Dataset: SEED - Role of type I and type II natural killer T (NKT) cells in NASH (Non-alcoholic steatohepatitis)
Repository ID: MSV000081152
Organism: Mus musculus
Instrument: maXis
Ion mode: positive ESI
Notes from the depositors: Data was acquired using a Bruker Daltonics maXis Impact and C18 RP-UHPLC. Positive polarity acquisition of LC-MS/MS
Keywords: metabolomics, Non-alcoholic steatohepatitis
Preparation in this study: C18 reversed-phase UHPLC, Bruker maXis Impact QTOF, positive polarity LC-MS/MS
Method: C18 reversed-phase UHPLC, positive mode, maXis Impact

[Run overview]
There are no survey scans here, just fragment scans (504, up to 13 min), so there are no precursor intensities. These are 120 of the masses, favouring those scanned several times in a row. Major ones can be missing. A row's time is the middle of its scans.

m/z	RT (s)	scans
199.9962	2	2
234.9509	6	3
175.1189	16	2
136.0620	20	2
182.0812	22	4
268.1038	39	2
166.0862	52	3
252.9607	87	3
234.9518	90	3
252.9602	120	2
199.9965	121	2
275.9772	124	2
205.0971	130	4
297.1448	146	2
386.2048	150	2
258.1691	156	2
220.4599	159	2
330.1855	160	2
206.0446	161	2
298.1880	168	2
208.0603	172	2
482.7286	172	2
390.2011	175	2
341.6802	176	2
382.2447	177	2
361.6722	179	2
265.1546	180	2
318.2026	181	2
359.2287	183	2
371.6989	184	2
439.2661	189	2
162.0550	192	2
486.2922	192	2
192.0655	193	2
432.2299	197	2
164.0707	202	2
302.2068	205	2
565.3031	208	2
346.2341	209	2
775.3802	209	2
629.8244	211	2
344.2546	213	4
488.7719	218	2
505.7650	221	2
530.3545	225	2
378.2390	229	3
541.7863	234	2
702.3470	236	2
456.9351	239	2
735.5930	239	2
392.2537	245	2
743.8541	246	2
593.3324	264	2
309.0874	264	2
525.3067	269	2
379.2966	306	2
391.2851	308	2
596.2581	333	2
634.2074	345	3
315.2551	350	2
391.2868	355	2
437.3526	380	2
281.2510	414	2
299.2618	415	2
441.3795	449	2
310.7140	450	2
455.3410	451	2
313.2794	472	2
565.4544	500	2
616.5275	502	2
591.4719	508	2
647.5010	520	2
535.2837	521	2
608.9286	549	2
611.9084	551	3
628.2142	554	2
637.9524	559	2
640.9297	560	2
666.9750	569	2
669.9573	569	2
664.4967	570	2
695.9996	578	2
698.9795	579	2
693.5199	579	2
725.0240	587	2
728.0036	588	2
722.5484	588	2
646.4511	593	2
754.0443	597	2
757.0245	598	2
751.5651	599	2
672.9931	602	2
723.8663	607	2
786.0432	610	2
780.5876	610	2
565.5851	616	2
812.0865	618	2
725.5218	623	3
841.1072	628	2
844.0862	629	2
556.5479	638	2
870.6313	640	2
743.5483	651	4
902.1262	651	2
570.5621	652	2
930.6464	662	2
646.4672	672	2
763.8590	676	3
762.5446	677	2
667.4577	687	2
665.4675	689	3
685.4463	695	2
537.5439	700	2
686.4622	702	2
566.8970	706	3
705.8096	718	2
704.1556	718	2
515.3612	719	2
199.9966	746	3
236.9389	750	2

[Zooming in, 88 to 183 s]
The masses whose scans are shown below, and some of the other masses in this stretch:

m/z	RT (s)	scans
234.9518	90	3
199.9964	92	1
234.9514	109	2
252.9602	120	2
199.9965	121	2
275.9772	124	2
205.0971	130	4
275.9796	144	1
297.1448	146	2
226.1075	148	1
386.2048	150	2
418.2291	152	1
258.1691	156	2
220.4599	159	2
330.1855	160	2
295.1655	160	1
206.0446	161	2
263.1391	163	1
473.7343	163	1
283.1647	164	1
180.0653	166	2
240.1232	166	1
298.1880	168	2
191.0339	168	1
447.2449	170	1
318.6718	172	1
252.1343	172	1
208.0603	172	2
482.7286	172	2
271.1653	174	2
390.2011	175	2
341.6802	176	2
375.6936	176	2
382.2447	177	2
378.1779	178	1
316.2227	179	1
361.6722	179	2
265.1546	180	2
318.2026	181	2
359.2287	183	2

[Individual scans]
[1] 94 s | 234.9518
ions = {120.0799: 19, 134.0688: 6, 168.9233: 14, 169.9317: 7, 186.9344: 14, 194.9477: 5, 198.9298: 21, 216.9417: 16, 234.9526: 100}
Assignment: Likely inorganic or metal-containing ion. (p = 0.80)

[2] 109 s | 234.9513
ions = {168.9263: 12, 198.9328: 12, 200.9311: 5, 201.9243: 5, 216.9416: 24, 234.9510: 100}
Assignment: Likely inorganic or metal-containing ion. (p = 0.80)

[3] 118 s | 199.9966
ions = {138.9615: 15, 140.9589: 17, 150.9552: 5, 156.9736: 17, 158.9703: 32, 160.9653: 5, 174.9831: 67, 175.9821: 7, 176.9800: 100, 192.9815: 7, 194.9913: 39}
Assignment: Likely inorganic or metal-containing ion. (p = 0.80)

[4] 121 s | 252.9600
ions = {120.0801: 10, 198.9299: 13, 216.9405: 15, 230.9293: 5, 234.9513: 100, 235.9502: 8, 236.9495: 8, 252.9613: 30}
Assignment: Likely inorganic or metal-containing ion. (p = 0.80)

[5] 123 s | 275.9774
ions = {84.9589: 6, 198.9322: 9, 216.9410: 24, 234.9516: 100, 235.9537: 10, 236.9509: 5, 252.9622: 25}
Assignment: Likely inorganic or metal-containing ion. (p = 0.80)

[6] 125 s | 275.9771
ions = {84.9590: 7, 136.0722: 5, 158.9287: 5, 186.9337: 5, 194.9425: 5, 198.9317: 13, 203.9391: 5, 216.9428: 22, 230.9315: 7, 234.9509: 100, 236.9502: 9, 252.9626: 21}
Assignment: Likely inorganic or metal-containing ion. (p = 0.80)

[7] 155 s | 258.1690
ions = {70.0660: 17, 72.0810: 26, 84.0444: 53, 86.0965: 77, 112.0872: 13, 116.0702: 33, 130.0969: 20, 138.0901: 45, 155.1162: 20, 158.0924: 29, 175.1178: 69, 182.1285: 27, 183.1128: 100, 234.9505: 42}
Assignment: Small ions: 116.0702 C5H10NO2+, 86.0965 C5H12N+, 84.0444 C4H6NO+, 72.0810 C4H10N+. Often a marker: 86.0965 (leucine or isoleucine immonium), 84.0444 (glutamate or glutamine fragment); isomers are possible.

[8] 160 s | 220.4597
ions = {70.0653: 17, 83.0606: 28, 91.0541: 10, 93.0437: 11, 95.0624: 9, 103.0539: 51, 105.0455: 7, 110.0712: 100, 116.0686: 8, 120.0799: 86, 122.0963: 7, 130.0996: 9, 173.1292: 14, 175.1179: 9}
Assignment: Unassigned.

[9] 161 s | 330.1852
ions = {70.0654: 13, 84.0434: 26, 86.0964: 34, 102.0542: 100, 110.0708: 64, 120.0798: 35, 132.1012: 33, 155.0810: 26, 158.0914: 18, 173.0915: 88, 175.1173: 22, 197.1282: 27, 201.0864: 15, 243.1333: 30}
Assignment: Ranked ion formulas (unconfirmed): C15H28N3O3S+, score 0.15. Small ions: 173.0915 C7H13N2O3+, 110.0708 C5H8N3+, 102.0542 C4H8NO2+, 86.0964 C5H12N+, 70.0654 C4H8N+. Often a marker: 110.0708 (histidine immonium), 86.0964 (leucine or isoleucine immonium); isomers are possible.

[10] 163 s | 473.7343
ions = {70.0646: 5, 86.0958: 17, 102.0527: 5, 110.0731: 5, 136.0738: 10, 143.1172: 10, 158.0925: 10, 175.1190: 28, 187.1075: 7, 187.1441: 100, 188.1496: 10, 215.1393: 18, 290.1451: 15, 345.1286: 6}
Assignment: Small ions: 86.0958 C5H12N+, 70.0646 C4H8N+.

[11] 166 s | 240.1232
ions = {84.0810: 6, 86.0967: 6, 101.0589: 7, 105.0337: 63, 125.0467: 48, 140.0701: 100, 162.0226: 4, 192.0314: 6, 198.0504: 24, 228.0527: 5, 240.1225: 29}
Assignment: Tentative composition C12H18NO4+. (p = 0.67).
Annotated peaks: m/z 84.0810 C5H10N+ loss of C7H8O4 | m/z 86.0967 C5H12N+ loss of C7H6O4 | m/z 101.0589 C5H9O2+ loss of C7H9NO2 | m/z 105.0337 C7H5O+ loss of C5H13NO3 | m/z 125.0467 C6H7NO2+• | m/z 140.0701 C7H10NO2+ loss of C5H8O2 | m/z 240.1225 precursor

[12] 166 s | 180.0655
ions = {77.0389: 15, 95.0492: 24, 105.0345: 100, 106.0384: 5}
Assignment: Ion formula C9H10NO3+; adduct and structure open. A better scan would help confirm this.

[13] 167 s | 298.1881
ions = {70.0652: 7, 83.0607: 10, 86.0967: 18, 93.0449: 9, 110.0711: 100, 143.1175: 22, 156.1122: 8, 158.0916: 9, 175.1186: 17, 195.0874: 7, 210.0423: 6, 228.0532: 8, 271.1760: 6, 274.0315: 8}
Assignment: Ranked ion formulas (unconfirmed): C13H24N5O3+, score 0.08. Small ions: 158.0916 C6H12N3O2+, 110.0711 C5H8N3+, 93.0449 C5H5N2+, 86.0967 C5H12N+, 83.0607 C4H7N2+, 70.0652 C4H8N+. Often a marker: 110.0711 (histidine immonium), 86.0967 (leucine or isoleucine immonium); isomers are possible.

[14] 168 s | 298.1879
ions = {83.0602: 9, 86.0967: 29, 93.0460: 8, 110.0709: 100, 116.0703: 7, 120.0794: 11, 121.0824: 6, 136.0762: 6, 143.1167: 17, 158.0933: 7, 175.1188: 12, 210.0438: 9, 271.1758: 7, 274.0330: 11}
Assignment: Ranked ion formulas (unconfirmed): C13H24N5O3+, score 0.19. Small ions: 136.0762 C8H10NO+, 110.0709 C5H8N3+, 86.0967 C5H12N+, 83.0602 C4H7N2+. Often a marker: 110.0709 (histidine immonium), 86.0967 (leucine or isoleucine immonium); isomers are possible.

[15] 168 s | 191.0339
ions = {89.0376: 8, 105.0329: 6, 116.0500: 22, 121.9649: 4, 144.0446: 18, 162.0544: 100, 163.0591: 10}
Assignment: Ion formula C10H7O4+; adduct and structure open. This ion alone may not settle the call. Some main peaks are unassigned, so the spectrum may be mixed.

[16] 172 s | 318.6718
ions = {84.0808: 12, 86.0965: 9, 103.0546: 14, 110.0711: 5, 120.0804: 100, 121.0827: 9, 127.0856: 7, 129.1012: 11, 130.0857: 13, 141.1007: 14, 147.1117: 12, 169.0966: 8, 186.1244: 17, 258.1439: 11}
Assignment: Small ions: 103.0546 C8H7+, 86.0965 C5H12N+, 84.0808 C5H10N+.

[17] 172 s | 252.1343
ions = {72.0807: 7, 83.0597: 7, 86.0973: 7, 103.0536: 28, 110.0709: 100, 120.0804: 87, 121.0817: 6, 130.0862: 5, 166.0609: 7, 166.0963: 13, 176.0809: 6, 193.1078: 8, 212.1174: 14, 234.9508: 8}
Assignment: Ranked ion formulas (unconfirmed): C12H18N3O3+, score 0.46. Small ions: 130.0862 C6H12NO2+, 120.0804 C8H10N+, 110.0709 C5H8N3+, 103.0536 C8H7+, 83.0597 C4H7N2+, 72.0807 C4H10N+. Often a marker: 120.0804 (phenylalanine immonium), 110.0709 (histidine immonium); isomers are possible.

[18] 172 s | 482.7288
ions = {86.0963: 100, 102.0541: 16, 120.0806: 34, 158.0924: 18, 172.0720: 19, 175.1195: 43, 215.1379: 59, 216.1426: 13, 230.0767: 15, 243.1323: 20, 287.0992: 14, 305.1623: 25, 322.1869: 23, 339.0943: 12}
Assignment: Small ions: 158.0924 C6H12N3O2+, 120.0806 C8H10N+, 86.0963 C5H12N+. Often a marker: 120.0806 (phenylalanine immonium), 86.0963 (leucine or isoleucine immonium); isomers are possible.

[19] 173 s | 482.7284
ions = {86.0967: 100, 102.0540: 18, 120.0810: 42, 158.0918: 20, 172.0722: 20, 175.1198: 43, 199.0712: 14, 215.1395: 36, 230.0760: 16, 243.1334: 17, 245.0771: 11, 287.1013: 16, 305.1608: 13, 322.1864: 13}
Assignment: Small ions: 158.0918 C6H12N3O2+, 120.0810 C8H10N+, 86.0967 C5H12N+. Often a marker: 120.0810 (phenylalanine immonium), 86.0967 (leucine or isoleucine immonium); isomers are possible.

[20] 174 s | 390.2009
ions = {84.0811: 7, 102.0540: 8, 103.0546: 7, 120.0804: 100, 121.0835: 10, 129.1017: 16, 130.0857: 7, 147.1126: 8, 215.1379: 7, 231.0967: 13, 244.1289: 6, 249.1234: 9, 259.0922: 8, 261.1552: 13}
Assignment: Small ions: 147.1126 C6H15N2O2+, 120.0804 C8H10N+, 103.0546 C8H7+, 84.0811 C5H10N+. Often a marker: 120.0804 (phenylalanine immonium); isomers are possible.

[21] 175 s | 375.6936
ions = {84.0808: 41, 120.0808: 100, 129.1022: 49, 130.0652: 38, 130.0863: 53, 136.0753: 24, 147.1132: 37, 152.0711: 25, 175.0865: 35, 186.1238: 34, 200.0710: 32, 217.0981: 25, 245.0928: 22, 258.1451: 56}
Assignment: Small ions: 152.0711 C8H10NO2+, 130.0863 C6H12NO2+, 130.0652 C9H8N+, 129.1022 C6H13N2O+, 120.0808 C8H10N+, 84.0808 C5H10N+. Often a marker: 130.0652 (indole methylene), 120.0808 (phenylalanine immonium), 84.0808 (lysine or pipecolate immonium); isomers are possible.

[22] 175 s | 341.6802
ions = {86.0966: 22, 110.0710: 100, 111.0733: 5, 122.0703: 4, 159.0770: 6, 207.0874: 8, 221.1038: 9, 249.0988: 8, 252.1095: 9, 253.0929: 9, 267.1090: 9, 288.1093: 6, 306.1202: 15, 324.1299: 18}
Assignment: Small ions: 110.0710 C5H8N3+, 86.0966 C5H12N+. Often a marker: 110.0710 (histidine immonium), 86.0966 (leucine or isoleucine immonium); isomers are possible.

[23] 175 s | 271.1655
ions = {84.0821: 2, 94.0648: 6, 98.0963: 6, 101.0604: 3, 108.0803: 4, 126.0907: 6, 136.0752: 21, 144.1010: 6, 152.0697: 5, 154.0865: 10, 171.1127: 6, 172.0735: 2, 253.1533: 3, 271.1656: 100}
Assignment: Likely formula C13H22N2O4 ([M+H]+, ion C13H23N2O4+). (p = 0.77).
Ranked candidates for C13H22N2O4 [M+H]+: O=C(O)CCCCN=CCC=NCCCCC(=O)O (in silico): 10% | not listed: 90%
Annotated peaks: m/z 94.0648 C6H8N+ loss of C7H15NO4 | m/z 98.0963 C6H12N+ loss of C7H11NO4 | m/z 101.0604 C5H9O2+ loss of C8H14N2O2 | m/z 108.0803 C7H10N+ loss of C6H13NO4 | m/z 126.0907 C7H12NO+ loss of C6H11NO3 | m/z 136.0752 C8H10NO+ loss of C5H13NO3 | m/z 144.1010 C7H14NO2+ loss of C6H9NO2 | m/z 152.0697 C8H10NO2+ loss of C5H13NO2 | m/z 154.0865 C8H12NO2+ loss of C5H11NO2 | m/z 171.1127 C8H15N2O2+ loss of C5H8O2 | m/z 253.1533 C13H21N2O3+ loss of H2O | m/z 271.1656 precursor

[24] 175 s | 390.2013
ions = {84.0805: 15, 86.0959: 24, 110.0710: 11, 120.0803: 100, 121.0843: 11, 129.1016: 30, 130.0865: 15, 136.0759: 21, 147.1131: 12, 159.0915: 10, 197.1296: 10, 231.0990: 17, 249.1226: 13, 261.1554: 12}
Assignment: Small ions: 159.0915 C10H11N2+, 147.1131 C6H15N2O2+, 136.0759 C8H10NO+, 130.0865 C6H12NO2+, 120.0803 C8H10N+, 110.0710 C5H8N3+, 86.0959 C5H12N+, 84.0805 C5H10N+. Often a marker: 136.0759 (tyrosine immonium), 120.0803 (phenylalanine immonium), 86.0959 (leucine or isoleucine immonium); isomers are possible.

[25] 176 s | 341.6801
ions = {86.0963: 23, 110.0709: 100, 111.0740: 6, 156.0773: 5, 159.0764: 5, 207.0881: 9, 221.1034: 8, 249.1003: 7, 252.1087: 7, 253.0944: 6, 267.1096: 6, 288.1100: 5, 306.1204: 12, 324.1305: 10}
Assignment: Small ions: 110.0709 C5H8N3+, 86.0963 C5H12N+. Often a marker: 110.0709 (histidine immonium), 86.0963 (leucine or isoleucine immonium); isomers are possible.

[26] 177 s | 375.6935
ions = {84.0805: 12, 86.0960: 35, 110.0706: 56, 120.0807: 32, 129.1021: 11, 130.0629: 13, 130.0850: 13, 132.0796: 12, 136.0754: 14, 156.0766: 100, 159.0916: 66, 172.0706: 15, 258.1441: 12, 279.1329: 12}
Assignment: Small ions: 159.0916 C10H11N2+, 156.0766 C6H10N3O2+, 129.1021 C6H13N2O+, 120.0807 C8H10N+, 110.0706 C5H8N3+, 86.0960 C5H12N+, 84.0805 C5H10N+. Often a marker: 159.0916 (tryptophan immonium), 120.0807 (phenylalanine immonium), 110.0706 (histidine immonium); isomers are possible.

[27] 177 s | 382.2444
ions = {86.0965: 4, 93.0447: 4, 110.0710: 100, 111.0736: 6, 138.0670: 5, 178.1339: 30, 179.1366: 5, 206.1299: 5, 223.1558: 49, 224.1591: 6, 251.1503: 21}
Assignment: Likely formula C18H31N5O4 ([M+H]+, ion C18H32N5O4+). (p = 0.99). Likely class: Polypeptides.
Ranked candidates for C18H31N5O4 [M+H]+: CC(C)CC(NC(=O)C(CC(C)C)NC(=O)C(N)Cc1cnc[nH]1)C(=O)O: 16% | CCC(C)C(NC(=O)C(CC(C)C)NC(=O)C(N)Cc1cnc[nH]1)C(=O)O: 8% | CCC(C)C(NC(=O)C(NC(=O)C(N)Cc1cnc[nH]1)C(C)CC)C(=O)O: 8% | CCC(C)C(NC(=O)C(N)Cc1cnc[nH]1)C(=O)NC(CC(C)C)C(=O)O: 6% | not listed: 62%
Annotated peaks: m/z 86.0965 C5H12N+ | m/z 93.0447 C5H5N2+ | m/z 110.0710 C5H8N3+ | m/z 178.1339 C10H16N3+ | m/z 223.1558 C11H19N4O+ loss of C7H13NO3 | m/z 251.1503 C12H19N4O2+ loss of C6H13NO2

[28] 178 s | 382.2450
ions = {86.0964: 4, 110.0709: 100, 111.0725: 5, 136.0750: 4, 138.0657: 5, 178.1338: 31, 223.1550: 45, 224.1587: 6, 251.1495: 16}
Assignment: Likely formula C18H31N5O4 ([M+H]+, ion C18H32N5O4+). (p = 0.99). Likely class: Polypeptides.
Ranked candidates for C18H31N5O4 [M+H]+: CC(C)CC(NC(=O)C(CC(C)C)NC(=O)C(N)Cc1cnc[nH]1)C(=O)O: 16% | CCC(C)C(NC(=O)C(CC(C)C)NC(=O)C(N)Cc1cnc[nH]1)C(=O)O: 8% | CCC(C)C(NC(=O)C(NC(=O)C(N)Cc1cnc[nH]1)C(C)CC)C(=O)O: 8% | CCC(C)C(NC(=O)C(N)Cc1cnc[nH]1)C(=O)NC(CC(C)C)C(=O)O: 6% | not listed: 62%
Annotated peaks: m/z 86.0964 C5H12N+ | m/z 110.0709 C5H8N3+ | m/z 136.0750 C8H10NO+ | m/z 138.0657 C6H8N3O+ | m/z 178.1338 C10H16N3+ | m/z 223.1550 C11H19N4O+ loss of C7H13NO3 | m/z 251.1495 C12H19N4O2+ loss of C6H13NO2

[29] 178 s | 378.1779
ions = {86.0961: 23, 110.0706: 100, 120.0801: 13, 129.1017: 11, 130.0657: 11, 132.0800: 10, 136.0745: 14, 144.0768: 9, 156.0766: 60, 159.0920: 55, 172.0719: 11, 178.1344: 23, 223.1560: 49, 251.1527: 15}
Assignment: Ranked ion formulas (unconfirmed): C17H24N5O5+, score 0.09. Small ions: 159.0920 C10H11N2+, 156.0766 C6H10N3O2+, 144.0768 C5H10N3O2+, 132.0800 C9H10N+, 130.0657 C9H8N+, 120.0801 C8H10N+, 110.0706 C5H8N3+, 86.0961 C5H12N+. Often a marker: 159.0920 (tryptophan immonium), 110.0706 (histidine immonium), 86.0961 (leucine or isoleucine immonium); isomers are possible.

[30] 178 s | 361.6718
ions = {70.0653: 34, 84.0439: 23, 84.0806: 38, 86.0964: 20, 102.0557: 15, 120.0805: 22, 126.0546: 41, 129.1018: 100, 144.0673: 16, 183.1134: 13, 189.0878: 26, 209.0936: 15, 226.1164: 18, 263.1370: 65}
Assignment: Small ions: 120.0805 C8H10N+, 86.0964 C5H12N+, 84.0806 C5H10N+, 84.0439 C4H6NO+, 70.0653 C4H8N+. Often a marker: 120.0805 (phenylalanine immonium), 86.0964 (leucine or isoleucine immonium), 84.0806 (lysine or pipecolate immonium); isomers are possible.

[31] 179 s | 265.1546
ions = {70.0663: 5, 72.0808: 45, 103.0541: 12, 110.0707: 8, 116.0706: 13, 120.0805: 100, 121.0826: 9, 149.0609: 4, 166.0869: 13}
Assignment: Likely formula C14H20N2O3 ([M+H]+, ion C14H21N2O3+). (p = 0.98).
Ranked candidates for C14H20N2O3 [M+H]+: Valylphenylalanine, CC(C)C(N)C(=O)NC(Cc1ccccc1)C(=O)O: 10% | not listed: 90%
Annotated peaks: m/z 72.0808 C4H10N+ loss of C10H11NO3 | m/z 103.0541 C8H7+ loss of C6H14N2O3 | m/z 116.0706 C5H10NO2+ loss of C9H11NO | m/z 120.0805 C8H10N+ loss of C6H11NO3 | m/z 166.0869 C9H12NO2+ loss of C5H9NO

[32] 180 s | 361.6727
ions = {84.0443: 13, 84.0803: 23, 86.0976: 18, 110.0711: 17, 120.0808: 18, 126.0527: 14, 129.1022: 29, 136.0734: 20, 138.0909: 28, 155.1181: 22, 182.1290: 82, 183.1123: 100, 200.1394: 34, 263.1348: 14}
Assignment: Small ions: 155.1181 C8H15N2O+, 129.1022 C6H13N2O+, 120.0808 C8H10N+, 110.0711 C5H8N3+, 84.0803 C5H10N+, 84.0443 C4H6NO+. Often a marker: 120.0808 (phenylalanine immonium), 110.0711 (histidine immonium), 84.0803 (lysine or pipecolate immonium); isomers are possible.

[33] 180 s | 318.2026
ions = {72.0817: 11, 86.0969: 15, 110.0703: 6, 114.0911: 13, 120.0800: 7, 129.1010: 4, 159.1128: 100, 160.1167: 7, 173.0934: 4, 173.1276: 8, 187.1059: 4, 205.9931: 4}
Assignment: Likely formula C14H27N3O5 ([M+H]+, ion C14H28N3O5+). (p = 0.94). Likely class: Carboxylic acids and derivatives.
Ranked candidates for C14H27N3O5 [M+H]+: Ser-Val-Ile, CCC(C)C(NC(=O)C(NC(=O)C(N)CO)C(C)C)C(=O)O: 20% | Ser-Val-Leu, CC(C)CC(NC(=O)C(NC(=O)C(N)CO)C(C)C)C(=O)O: 15% | Ser-Leu-Val, CC(C)CC(NC(=O)C(N)CO)C(=O)NC(C(=O)O)C(C)C: 7% | not listed: 58%
Annotated peaks: m/z 86.0969 C5H12N+ | m/z 110.0703 C5H8N3+ | m/z 114.0911 C6H12NO+ | m/z 120.0800 C8H10N+ | m/z 159.1128 C7H15N2O2+ loss of C7H13NO3 | m/z 173.1276 C8H17N2O2+ loss of C6H11NO3

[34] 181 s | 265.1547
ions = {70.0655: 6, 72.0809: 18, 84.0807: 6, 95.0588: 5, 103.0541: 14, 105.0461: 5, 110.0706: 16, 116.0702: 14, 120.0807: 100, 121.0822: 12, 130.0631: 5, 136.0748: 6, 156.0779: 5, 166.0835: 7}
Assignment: Likely formula C14H20N2O3 ([M+H]+, ion C14H21N2O3+). (p = 0.94).
Ranked candidates for C14H20N2O3 [M+H]+: Valylphenylalanine, CC(C)C(N)C(=O)NC(Cc1ccccc1)C(=O)O: 10% | not listed: 90%
Annotated peaks: m/z 70.0655 C4H8N+ loss of C10H13NO3 | m/z 72.0809 C4H10N+ loss of C10H11NO3 | m/z 84.0807 C5H10N+ loss of C9H11NO3 | m/z 103.0541 C8H7+ loss of C6H14N2O3 | m/z 116.0702 C5H10NO2+ loss of C9H11NO | m/z 120.0807 C8H10N+ loss of C6H11NO3 | m/z 136.0748 C8H10NO+ loss of C6H11NO2

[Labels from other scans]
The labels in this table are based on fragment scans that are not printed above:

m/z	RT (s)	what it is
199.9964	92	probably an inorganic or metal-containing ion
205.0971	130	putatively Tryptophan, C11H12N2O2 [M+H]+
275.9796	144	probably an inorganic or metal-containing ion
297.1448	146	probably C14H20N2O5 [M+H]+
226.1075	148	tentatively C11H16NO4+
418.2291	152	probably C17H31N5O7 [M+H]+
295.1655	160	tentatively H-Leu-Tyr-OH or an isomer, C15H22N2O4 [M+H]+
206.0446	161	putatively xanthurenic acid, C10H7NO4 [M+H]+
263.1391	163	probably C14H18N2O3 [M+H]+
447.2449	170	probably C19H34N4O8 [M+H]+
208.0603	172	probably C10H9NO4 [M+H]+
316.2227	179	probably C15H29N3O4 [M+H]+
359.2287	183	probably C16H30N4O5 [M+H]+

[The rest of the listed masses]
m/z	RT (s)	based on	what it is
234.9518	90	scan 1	probably an inorganic or metal-containing ion
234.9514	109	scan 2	probably an inorganic or metal-containing ion
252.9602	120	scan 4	probably an inorganic or metal-containing ion
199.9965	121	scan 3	probably an inorganic or metal-containing ion
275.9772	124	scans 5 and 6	probably an inorganic or metal-containing ion
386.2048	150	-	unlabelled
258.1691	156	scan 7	unlabelled
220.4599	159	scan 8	unlabelled
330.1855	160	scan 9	unlabelled
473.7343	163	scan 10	unlabelled
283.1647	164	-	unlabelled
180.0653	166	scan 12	probably C9H10NO3+
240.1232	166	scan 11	tentatively C12H18NO4+
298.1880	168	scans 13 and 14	unlabelled
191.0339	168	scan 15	probably C10H7O4+ (the spectrum may be mixed)
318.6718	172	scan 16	unlabelled
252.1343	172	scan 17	unlabelled
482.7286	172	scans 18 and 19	unlabelled
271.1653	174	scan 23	probably C13H22N2O4 [M+H]+
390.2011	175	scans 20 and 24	unlabelled
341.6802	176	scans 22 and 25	unlabelled
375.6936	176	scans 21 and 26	unlabelled
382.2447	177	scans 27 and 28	probably C18H31N5O4 [M+H]+
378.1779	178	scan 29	unlabelled
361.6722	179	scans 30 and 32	unlabelled
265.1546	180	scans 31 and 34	probably C14H20N2O3 [M+H]+
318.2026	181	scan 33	probably C14H27N3O5 [M+H]+